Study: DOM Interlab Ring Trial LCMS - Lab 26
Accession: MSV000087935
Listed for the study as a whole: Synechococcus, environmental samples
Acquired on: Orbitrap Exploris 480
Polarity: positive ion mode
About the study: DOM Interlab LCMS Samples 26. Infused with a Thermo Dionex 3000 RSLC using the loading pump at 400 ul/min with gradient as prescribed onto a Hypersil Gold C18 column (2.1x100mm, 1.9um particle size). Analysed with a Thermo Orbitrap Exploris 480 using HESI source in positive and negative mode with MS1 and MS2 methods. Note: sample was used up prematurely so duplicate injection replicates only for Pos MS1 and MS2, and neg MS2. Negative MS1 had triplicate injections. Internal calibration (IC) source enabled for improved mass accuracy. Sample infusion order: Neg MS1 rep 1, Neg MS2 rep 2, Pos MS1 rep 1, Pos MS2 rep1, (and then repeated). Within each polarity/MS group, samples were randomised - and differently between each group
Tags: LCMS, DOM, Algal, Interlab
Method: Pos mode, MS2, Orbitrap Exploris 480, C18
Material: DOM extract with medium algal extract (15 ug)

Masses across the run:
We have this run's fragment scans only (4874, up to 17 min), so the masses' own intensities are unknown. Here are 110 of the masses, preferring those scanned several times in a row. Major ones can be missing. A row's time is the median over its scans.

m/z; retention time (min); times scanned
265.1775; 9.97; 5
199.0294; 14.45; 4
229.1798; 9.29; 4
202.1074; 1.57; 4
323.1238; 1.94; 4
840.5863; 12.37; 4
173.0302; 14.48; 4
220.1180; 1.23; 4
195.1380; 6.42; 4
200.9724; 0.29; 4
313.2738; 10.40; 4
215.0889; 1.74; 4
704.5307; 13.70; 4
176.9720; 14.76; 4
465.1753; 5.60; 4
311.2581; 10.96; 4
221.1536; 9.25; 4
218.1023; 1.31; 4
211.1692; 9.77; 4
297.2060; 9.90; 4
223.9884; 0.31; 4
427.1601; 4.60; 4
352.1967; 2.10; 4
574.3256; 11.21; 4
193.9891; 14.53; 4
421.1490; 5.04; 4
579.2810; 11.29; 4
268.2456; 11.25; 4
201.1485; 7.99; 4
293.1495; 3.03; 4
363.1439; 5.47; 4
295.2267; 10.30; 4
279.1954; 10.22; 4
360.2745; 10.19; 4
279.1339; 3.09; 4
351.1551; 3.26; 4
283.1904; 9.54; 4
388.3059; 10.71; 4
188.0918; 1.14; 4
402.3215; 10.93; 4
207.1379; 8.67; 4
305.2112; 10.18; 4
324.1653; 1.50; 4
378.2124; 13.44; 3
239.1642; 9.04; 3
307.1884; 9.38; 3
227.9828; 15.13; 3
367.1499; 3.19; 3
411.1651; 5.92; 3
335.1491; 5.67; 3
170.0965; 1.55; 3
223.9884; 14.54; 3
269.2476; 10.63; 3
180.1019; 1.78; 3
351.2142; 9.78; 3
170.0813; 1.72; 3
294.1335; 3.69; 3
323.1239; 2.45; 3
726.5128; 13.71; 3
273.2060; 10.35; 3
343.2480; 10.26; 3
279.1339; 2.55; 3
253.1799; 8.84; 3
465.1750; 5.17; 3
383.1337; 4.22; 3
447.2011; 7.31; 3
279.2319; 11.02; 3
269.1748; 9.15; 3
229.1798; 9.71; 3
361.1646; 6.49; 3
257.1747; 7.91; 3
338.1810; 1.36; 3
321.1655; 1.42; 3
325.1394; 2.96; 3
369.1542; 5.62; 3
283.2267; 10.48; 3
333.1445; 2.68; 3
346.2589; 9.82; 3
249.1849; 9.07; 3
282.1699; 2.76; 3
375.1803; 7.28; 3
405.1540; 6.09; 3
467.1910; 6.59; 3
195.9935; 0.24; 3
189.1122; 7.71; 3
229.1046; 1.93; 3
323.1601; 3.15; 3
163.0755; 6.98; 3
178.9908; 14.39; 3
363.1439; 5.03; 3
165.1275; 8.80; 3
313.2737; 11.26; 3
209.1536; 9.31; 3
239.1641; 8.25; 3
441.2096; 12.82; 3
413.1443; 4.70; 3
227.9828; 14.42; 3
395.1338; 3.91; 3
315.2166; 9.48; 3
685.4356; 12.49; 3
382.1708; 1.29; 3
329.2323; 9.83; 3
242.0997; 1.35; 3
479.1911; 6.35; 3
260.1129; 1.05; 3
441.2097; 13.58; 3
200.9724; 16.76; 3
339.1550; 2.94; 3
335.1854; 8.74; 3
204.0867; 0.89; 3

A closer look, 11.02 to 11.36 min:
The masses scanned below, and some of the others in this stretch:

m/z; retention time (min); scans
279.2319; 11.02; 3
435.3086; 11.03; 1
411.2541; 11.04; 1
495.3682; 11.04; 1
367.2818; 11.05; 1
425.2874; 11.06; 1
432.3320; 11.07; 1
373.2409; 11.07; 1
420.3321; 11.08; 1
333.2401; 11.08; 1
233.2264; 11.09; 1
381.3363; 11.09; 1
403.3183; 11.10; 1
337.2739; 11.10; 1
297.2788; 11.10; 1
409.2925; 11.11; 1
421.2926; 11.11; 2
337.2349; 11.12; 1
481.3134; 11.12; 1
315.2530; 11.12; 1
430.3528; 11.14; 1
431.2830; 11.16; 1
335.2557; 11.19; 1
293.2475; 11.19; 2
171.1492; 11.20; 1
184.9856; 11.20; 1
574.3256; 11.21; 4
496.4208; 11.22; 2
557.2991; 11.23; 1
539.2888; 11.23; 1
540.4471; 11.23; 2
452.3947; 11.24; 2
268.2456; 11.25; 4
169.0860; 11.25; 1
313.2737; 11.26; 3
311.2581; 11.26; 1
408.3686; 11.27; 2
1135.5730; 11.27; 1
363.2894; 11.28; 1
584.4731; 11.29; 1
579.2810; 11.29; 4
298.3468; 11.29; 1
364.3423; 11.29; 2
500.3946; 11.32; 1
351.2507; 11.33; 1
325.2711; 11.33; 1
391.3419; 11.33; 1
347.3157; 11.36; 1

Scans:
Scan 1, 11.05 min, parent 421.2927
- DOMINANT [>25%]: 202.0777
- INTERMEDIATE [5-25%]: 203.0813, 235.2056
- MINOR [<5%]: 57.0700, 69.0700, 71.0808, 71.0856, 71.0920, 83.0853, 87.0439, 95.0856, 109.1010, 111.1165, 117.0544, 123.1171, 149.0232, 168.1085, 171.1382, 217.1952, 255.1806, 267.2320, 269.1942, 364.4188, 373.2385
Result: Tentative composition C23H42NaO5+. This ion alone may not settle the call.

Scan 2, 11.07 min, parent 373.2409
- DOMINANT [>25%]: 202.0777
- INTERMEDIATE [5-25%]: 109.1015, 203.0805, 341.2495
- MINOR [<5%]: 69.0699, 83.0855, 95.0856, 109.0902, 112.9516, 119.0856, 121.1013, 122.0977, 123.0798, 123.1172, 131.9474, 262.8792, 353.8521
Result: By mass alone: 109.1015 C8H13+. Ranked ion formulas (unconfirmed): C20H37O4S+, score 0.31. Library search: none.

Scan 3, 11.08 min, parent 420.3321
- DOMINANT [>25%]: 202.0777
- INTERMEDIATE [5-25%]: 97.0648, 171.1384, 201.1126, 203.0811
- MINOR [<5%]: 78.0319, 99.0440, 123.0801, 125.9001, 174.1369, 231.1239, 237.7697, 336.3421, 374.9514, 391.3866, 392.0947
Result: Tentative composition C22H46NO6+. This ion alone may not settle the call.

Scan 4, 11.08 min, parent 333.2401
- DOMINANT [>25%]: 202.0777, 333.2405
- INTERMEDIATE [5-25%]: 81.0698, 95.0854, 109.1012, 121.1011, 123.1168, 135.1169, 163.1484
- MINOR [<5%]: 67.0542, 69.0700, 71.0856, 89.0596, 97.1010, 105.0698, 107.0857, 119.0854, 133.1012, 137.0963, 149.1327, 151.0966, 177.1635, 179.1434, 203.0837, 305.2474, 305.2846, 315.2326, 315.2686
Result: Composition C19H34NaO3+; not identified further. This ion alone may not settle the call. Confidence 0.98.
Peaks:
67.0542 C5H7+
69.0700 C5H9+
71.0856 C5H11+
81.0698 C6H9+
95.0854 C7H11+
97.1010 C7H13+
105.0698 C8H9+
107.0857 C8H11+
109.1012 C8H13+
119.0854 C9H11+
121.1011 C9H13+
123.1168 C9H15+
133.1012 C10H13+
135.1169 C10H15+ (loss of C9H19NaO3)
137.0963 C9H13O+ (loss of C10H21NaO2)
149.1327 C11H17+ (loss of C8H17NaO3)
163.1484 C12H19+ (loss of C7H15NaO3)
177.1635 C13H21+ (loss of C6H13NaO3)
179.1434 C12H19O+ (loss of C7H15NaO2)
333.2405 C19H34NaO3+ precursor

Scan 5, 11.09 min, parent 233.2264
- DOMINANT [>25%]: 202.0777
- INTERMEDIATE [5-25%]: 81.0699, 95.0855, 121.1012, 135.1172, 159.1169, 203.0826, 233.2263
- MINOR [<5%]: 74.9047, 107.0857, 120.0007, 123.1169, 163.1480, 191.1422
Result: Composition C17H29+; not identified further. This ion alone may not settle the call. Much of the strong signal is not assigned to this ion.

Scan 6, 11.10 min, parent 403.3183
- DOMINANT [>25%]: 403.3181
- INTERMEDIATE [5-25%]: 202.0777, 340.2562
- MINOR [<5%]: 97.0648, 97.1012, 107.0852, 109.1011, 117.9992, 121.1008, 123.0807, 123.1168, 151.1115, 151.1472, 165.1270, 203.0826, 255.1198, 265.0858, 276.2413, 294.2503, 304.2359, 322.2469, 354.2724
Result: Composition C24H44NaO3+; not identified further. This ion alone may not settle the call.

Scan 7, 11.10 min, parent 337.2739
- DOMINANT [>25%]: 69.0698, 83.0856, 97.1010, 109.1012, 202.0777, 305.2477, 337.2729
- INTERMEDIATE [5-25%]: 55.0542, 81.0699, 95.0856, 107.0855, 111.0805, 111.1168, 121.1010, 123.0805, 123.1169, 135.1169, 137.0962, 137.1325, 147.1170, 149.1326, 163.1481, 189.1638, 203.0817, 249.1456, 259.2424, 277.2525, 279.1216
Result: Composition C21H37O3+; not identified further. Confidence 1.00.
Peaks:
55.0542 C4H7+
69.0698 C5H9+
81.0699 C6H9+
83.0856 C6H11+
95.0856 C7H11+
97.1010 C7H13+
107.0855 C8H11+
109.1012 C8H13+
111.0805 C7H11O+
111.1168 C8H15+
121.1010 C9H13+
123.0805 C8H11O+
123.1169 C9H15+
135.1169 C10H15+
137.0962 C9H13O+
137.1325 C10H17+
147.1170 C11H15+ (loss of C10H22O3)
149.1326 C11H17+ (loss of C10H20O3)
163.1481 C12H19+ (loss of C9H18O3)
189.1638 C14H21+ (loss of C7H16O3)
259.2424 C19H31+ (loss of C2H6O3)
277.2525 C19H33O+ (loss of C2H4O2)
305.2477 C20H33O2+ (loss of CH4O)
337.2729 C21H37O3+ precursor

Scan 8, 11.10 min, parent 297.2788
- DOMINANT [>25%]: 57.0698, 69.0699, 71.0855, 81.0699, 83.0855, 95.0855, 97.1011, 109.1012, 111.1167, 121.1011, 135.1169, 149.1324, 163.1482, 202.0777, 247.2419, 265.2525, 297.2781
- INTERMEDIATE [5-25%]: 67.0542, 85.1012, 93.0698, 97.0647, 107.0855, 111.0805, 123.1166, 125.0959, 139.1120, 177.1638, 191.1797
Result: C19H37O2+; most likely C19H36O2 as [M+H]+. No structure assigned. Confidence 0.85.
Peaks:
57.0698 C4H9+
67.0542 C5H7+
69.0699 C5H9+
71.0855 C5H11+
81.0699 C6H9+
83.0855 C6H11+
85.1012 C6H13+
93.0698 C7H9+
95.0855 C7H11+
97.0647 C6H9O+
97.1011 C7H13+
107.0855 C8H11+
109.1012 C8H13+ (loss of C11H24O2)
111.0805 C7H11O+ (loss of C12H26O)
111.1167 C8H15+ (loss of C11H22O2)
121.1011 C9H13+
123.1166 C9H15+ (loss of C10H22O2)
125.0959 C8H13O+ (loss of C11H24O)
135.1169 C10H15+
139.1120 C9H15O+ (loss of C10H22O)
149.1324 C11H17+
163.1482 C12H19+
247.2419 C18H31+
265.2525 C18H33O+ (loss of CH4O)
297.2781 C19H37O2+ precursor

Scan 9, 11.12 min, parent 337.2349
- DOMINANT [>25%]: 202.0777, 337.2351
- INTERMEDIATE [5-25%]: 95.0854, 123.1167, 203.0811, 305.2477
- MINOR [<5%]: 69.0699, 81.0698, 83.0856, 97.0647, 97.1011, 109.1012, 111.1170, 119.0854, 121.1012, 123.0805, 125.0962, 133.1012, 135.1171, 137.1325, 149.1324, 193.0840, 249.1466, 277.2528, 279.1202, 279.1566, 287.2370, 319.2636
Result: Composition C18H34NaO4+; not identified further. This ion alone may not settle the call.

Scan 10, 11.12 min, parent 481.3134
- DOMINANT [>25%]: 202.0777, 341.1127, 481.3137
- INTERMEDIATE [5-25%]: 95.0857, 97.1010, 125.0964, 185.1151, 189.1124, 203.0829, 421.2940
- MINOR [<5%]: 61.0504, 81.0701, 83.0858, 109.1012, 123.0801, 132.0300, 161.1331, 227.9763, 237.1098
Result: By mass alone: 125.0964 C8H13O+, 97.1010 C7H13+, 95.0857 C7H11+. No confident formula. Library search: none.

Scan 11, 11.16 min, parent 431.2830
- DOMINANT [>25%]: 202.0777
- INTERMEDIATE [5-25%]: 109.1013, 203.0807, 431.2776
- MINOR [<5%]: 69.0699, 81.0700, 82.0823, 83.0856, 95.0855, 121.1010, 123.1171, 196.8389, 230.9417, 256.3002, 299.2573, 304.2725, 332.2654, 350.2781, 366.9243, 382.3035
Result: Ranked ion formulas (unconfirmed): C23H43O5S+, score 0.61. Top candidate: [M+H]+ of C23H42O5S. Under C23H43O5S+: fragment formulas: 109.1013 C8H13+, 95.0855 C7H11+, 81.0700 C6H9+. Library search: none.

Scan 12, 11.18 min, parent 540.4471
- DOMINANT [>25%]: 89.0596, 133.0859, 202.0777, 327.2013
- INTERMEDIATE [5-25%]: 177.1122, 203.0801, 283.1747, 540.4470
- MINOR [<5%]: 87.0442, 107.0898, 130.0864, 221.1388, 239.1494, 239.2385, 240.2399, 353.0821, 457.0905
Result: C28H62NO8+; most likely C28H58O8 as [M+NH4]+. No structure assigned. Confidence 0.93.
Peaks:
283.1747 C12H27O7+
327.2013 C14H31O8+
540.4470 C28H62NO8+ precursor
Ranked candidates for C28H58O8 [M+NH4]+:
CCCCCCCCCCCCCCOCCOCCOCCOCCOCCOCCOCCO, p=0.46
CCCCCCCCCCCCC(C)OCCOCCOCCOCCOCCOCCOCCO (in silico), p=0.03
other, p=0.51

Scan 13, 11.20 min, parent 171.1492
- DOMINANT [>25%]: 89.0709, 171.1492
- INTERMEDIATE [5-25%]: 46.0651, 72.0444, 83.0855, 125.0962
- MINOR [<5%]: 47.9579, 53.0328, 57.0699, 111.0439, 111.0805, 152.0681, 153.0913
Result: C9H19N2O+; most likely C9H18N2O as [M+H]+. No structure assigned. Confidence 0.96.
Peaks:
46.0651 C2H8N+ (loss of C7H11NO)
57.0699 C4H9+ (loss of C5H10N2O)
72.0444 C3H6NO+ (loss of C6H13N)
83.0855 C6H11+ (loss of C3H8N2O)
89.0709 C3H9N2O+ (loss of C6H10)
111.0805 C7H11O+ (loss of C2H8N2)
125.0962 C8H13O+ (loss of CH6N2)
171.1492 C9H19N2O+ precursor
Ranked candidates for C9H18N2O [M+H]+:
3-Cyclohexyl-1,1-dimethylurea, CN(C)C(=O)NC1CCCCC1, p=0.44
other, p=0.56

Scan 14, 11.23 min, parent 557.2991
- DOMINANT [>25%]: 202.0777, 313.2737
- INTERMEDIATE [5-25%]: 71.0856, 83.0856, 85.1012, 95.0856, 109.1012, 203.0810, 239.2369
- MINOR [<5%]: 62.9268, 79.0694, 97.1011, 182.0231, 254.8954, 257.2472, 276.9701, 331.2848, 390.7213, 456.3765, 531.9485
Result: Tentatively the lipid SQMG 16:0 (C25H48O11S, [M+H]+). Confidence 0.53.
Peaks:
71.0856 C5H11+
83.0856 C6H11+
85.1012 C6H13+
95.0856 C7H11+
109.1012 C8H13+
239.2369 C16H31O+
313.2737 C19H37O3+

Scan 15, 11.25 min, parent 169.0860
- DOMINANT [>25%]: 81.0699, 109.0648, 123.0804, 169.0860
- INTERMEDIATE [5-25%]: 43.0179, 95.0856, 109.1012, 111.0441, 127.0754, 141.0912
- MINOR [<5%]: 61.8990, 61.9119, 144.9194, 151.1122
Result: C9H13O3+; most likely C9H12O3 as [M+H]+. No structure assigned. Confidence 0.83.
Peaks:
43.0179 C2H3O+ (loss of C7H10O2)
81.0699 C6H9+ (loss of C3H4O3)
95.0856 C7H11+ (loss of C2H2O3)
109.0648 C7H9O+ (loss of C2H4O2)
111.0441 C6H7O2+ (loss of C3H6O)
123.0804 C8H11O+ (loss of CH2O2)
127.0754 C7H11O2+ (loss of C2H2O)
141.0912 C8H13O2+ (loss of CO)
169.0860 C9H13O3+ precursor
Ranked candidates for C9H12O3 [M+H]+:
3-methyl-2-(3-oxobutyl)-2H-furan-5-one, CC(=O)CCC1OC(=O)C=C1C, p=0.27
3,5-dimethyl-5-(2-oxopropyl)furan-2-one, CC(=O)CC1(C)C=C(C)C(=O)O1, p=0.14
CC(=O)CCC1=C(C)COC1=O (in silico), p=0.05
other, p=0.54

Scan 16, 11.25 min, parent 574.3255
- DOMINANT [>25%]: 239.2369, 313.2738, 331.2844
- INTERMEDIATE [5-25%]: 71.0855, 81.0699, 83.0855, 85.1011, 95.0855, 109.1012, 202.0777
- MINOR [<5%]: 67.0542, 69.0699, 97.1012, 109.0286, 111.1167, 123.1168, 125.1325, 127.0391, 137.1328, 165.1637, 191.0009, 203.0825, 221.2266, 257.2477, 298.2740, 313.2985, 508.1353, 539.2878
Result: Comes out with scan 14, and together they fit one molecule, C25H48O11S, as [M+H]+ there and [M+NH4]+ here. Tentatively the lipid SQMG 16:0 (C25H48O11S, [M+NH4]+). Confidence 0.54.
Peaks:
71.0855 C5H11+
81.0699 C6H9+
83.0855 C6H11+
85.1011 C6H13+
95.0855 C7H11+
109.1012 C8H13+
239.2369 C16H31O+
257.2477 C16H33O2+
313.2738 C19H37O3+
331.2844 C19H39O4+

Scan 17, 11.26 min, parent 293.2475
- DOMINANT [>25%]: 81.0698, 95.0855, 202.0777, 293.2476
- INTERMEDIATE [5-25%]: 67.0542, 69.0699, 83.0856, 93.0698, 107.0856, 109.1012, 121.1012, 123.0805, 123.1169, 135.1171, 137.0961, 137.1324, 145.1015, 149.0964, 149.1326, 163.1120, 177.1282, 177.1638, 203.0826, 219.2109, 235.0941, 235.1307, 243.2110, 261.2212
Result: C19H33O2+; most likely C19H32O2 as [M+H]+. No structure assigned. Confidence 0.83.
Peaks:
67.0542 C5H7+
69.0699 C5H9+
81.0698 C6H9+
83.0856 C6H11+
93.0698 C7H9+
95.0855 C7H11+ (loss of C12H22O2)
107.0856 C8H11+ (loss of C11H22O2)
109.1012 C8H13+ (loss of C11H20O2)
121.1012 C9H13+ (loss of C10H20O2)
123.0805 C8H11O+ (loss of C11H22O)
123.1169 C9H15+ (loss of C10H18O2)
135.1171 C10H15+ (loss of C9H18O2)
137.0961 C9H13O+ (loss of C10H20O)
137.1324 C10H17+ (loss of C9H16O2)
145.1015 C11H13+
149.0964 C10H13O+ (loss of C9H20O)
149.1326 C11H17+ (loss of C8H16O2)
163.1120 C11H15O+ (loss of C8H18O)
177.1282 C12H17O+ (loss of C7H16O)
177.1638 C13H21+ (loss of C6H12O2)
219.2109 C16H27+ (loss of C3H6O2)
243.2110 C18H27+
261.2212 C18H29O+ (loss of CH4O)
293.2476 C19H33O2+ precursor

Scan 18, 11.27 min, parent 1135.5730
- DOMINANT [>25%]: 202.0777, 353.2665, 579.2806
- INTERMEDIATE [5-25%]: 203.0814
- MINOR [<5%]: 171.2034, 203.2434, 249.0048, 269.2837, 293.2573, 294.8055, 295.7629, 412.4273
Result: Comes out with scan 14, and the two masses fit one molecule, C25H48O11S, as [M+H]+ there and [2M+Na]+ here. Tentatively the lipid SQMG 16:0 (C25H48O11S, [2M+Na]+). This ion alone may not settle the call. Confidence 0.50.
Peaks:
269.2837 C18H37O+
353.2665 C19H38NaO4+

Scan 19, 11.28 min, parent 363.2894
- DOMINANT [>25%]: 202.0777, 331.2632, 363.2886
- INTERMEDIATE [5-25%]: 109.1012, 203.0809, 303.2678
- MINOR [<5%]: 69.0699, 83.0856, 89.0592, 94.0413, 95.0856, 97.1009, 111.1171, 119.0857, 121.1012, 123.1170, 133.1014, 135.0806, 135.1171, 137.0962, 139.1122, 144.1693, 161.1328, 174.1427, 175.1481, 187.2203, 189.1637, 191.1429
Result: Composition C23H39O3+; not identified further. Confidence 0.98.
Peaks:
109.1012 C8H13+
121.1012 C9H13+
123.1170 C9H15+
133.1014 C10H13+
191.1429 C13H19O+ (loss of C10H20O2)
303.2678 C21H35O+ (loss of C2H4O2)
331.2632 C22H35O2+ (loss of CH4O)
363.2886 C23H39O3+ precursor

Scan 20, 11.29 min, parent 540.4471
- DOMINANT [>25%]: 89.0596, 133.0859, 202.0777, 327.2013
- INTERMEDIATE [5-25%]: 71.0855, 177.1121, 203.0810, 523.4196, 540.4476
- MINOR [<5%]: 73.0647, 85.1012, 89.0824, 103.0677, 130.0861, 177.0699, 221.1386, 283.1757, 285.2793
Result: C28H62NO8+; most likely C28H58O8 as [M+NH4]+. No structure assigned. Confidence 0.94. Class: Organooxygen compounds.
Peaks:
71.0855 C5H11+
285.2793 C18H37O2+
327.2013 C14H31O8+
523.4196 C28H59O8+ (loss of NH3)
540.4476 C28H62NO8+ precursor
Ranked candidates for C28H58O8 [M+NH4]+:
CCCCCCCCCCCCCCOCCOCCOCCOCCOCCOCCOCCO, p=0.46
CCCCCCCCCCCCC(C)OCCOCCOCCOCCOCCOCCOCCO (in silico), p=0.03
other, p=0.51

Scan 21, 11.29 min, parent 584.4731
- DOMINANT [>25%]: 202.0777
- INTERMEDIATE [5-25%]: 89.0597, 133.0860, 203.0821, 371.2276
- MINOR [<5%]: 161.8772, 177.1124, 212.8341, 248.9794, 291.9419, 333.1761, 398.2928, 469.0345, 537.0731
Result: C30H66NO9+; most likely C30H62O9 as [M+NH4]+. No structure assigned.

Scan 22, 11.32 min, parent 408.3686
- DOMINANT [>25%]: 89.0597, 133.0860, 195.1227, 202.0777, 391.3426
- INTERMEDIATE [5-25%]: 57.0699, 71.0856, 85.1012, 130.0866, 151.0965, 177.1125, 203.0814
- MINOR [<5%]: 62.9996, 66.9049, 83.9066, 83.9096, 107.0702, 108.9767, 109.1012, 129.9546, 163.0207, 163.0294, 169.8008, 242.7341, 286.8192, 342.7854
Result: C22H50NO5+; most likely C22H46O5 as [M+NH4]+. No structure assigned. Confidence 0.82.
Peaks:
57.0699 C4H9+
71.0856 C5H11+
85.1012 C6H13+
107.0702 C4H11O3+
109.1012 C8H13+
151.0965 C6H15O4+
195.1227 C8H19O5+
391.3426 C22H47O5+ (loss of NH3)
Ranked candidates for C22H46O5 [M+NH4]+:
2-[2-[2-(2-tetradecoxyethoxy)ethoxy]ethoxy]ethanol, CCCCCCCCCCCCCCOCCOCCOCCOCCO, p=0.23
CCCCCCCCCCCCC(C)OCCOCCOCCOCCO (in silico), p=0.03
other, p=0.74

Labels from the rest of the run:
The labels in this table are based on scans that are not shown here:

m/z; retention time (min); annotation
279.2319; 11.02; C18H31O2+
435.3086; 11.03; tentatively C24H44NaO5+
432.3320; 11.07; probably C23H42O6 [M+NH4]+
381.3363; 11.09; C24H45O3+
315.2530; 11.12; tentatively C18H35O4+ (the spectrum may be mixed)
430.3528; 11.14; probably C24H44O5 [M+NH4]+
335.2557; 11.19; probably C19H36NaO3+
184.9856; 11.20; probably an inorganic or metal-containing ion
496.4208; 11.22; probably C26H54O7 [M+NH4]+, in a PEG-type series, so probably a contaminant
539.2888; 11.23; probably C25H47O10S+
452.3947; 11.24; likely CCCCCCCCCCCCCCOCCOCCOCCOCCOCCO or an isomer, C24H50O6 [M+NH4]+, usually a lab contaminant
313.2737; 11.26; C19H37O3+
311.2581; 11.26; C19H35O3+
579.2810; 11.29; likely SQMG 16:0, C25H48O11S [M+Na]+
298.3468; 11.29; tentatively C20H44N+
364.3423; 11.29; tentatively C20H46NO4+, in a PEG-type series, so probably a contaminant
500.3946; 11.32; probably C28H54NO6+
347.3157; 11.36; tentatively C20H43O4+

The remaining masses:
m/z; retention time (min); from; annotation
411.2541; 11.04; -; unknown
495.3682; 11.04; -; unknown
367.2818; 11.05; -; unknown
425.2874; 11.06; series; likely an ethoxylated polymer, one of a series 44.026 Da apart in neutral mass
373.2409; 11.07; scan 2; unknown
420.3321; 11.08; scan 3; tentatively C22H46NO6+
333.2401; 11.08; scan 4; probably C19H34NaO3+
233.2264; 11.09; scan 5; probably C17H29+ (the spectrum may be mixed)
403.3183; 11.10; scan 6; probably C24H44NaO3+
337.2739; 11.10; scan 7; C21H37O3+
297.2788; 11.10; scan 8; probably C19H36O2 [M+H]+
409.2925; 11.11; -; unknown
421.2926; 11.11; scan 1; tentatively C23H42NaO5+
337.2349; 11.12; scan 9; probably C18H34NaO4+, in a PEG-type series, so probably a contaminant
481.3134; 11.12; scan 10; unknown
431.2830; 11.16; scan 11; unknown
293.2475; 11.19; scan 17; probably C19H32O2 [M+H]+
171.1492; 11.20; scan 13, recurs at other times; probably C9H18N2O [M+H]+ (perhaps background, or a peak's tail)
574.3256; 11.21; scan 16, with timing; probably [M+NH4]+ of the molecule that gives 579.2810 (likely SQMG 16:0)
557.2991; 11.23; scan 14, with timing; probably [M+H]+ of the molecule that gives 579.2810 (likely SQMG 16:0)
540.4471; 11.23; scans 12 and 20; probably C28H58O8 [M+NH4]+, in a PEG-type series, so probably a contaminant
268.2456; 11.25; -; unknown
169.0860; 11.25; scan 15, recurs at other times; probably C9H12O3 [M+H]+ (perhaps background, or a peak's tail)
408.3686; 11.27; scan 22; probably C22H46O5 [M+NH4]+, in a PEG-type series, so probably a contaminant
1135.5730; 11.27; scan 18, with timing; probably [2M+Na]+ of the molecule that gives 579.2810 (likely SQMG 16:0)
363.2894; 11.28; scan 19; C23H39O3+
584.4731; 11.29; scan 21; probably C30H62O9 [M+NH4]+, in a PEG-type series, so probably a contaminant
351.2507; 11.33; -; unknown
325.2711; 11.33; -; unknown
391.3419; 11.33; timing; probably [M+H]+ of the molecule that gives 408.3686 (C22H46O5), in a PEG-type series, so probably a contaminant

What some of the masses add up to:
- At 11.27 min, 2 masses probably come from one molecule, C22H46O5, in a PEG-type series, so probably a contaminant: 408.3686 [M+NH4]+ and 391.3419 [M+H]+.
- At 11.29 min, 4 masses probably come from one molecule, likely SQMG 16:0 (C25H48O11S): 579.2810 [M+Na]+, 557.2991 [M+H]+, 574.3256 [M+NH4]+ and 1135.5730 [2M+Na]+.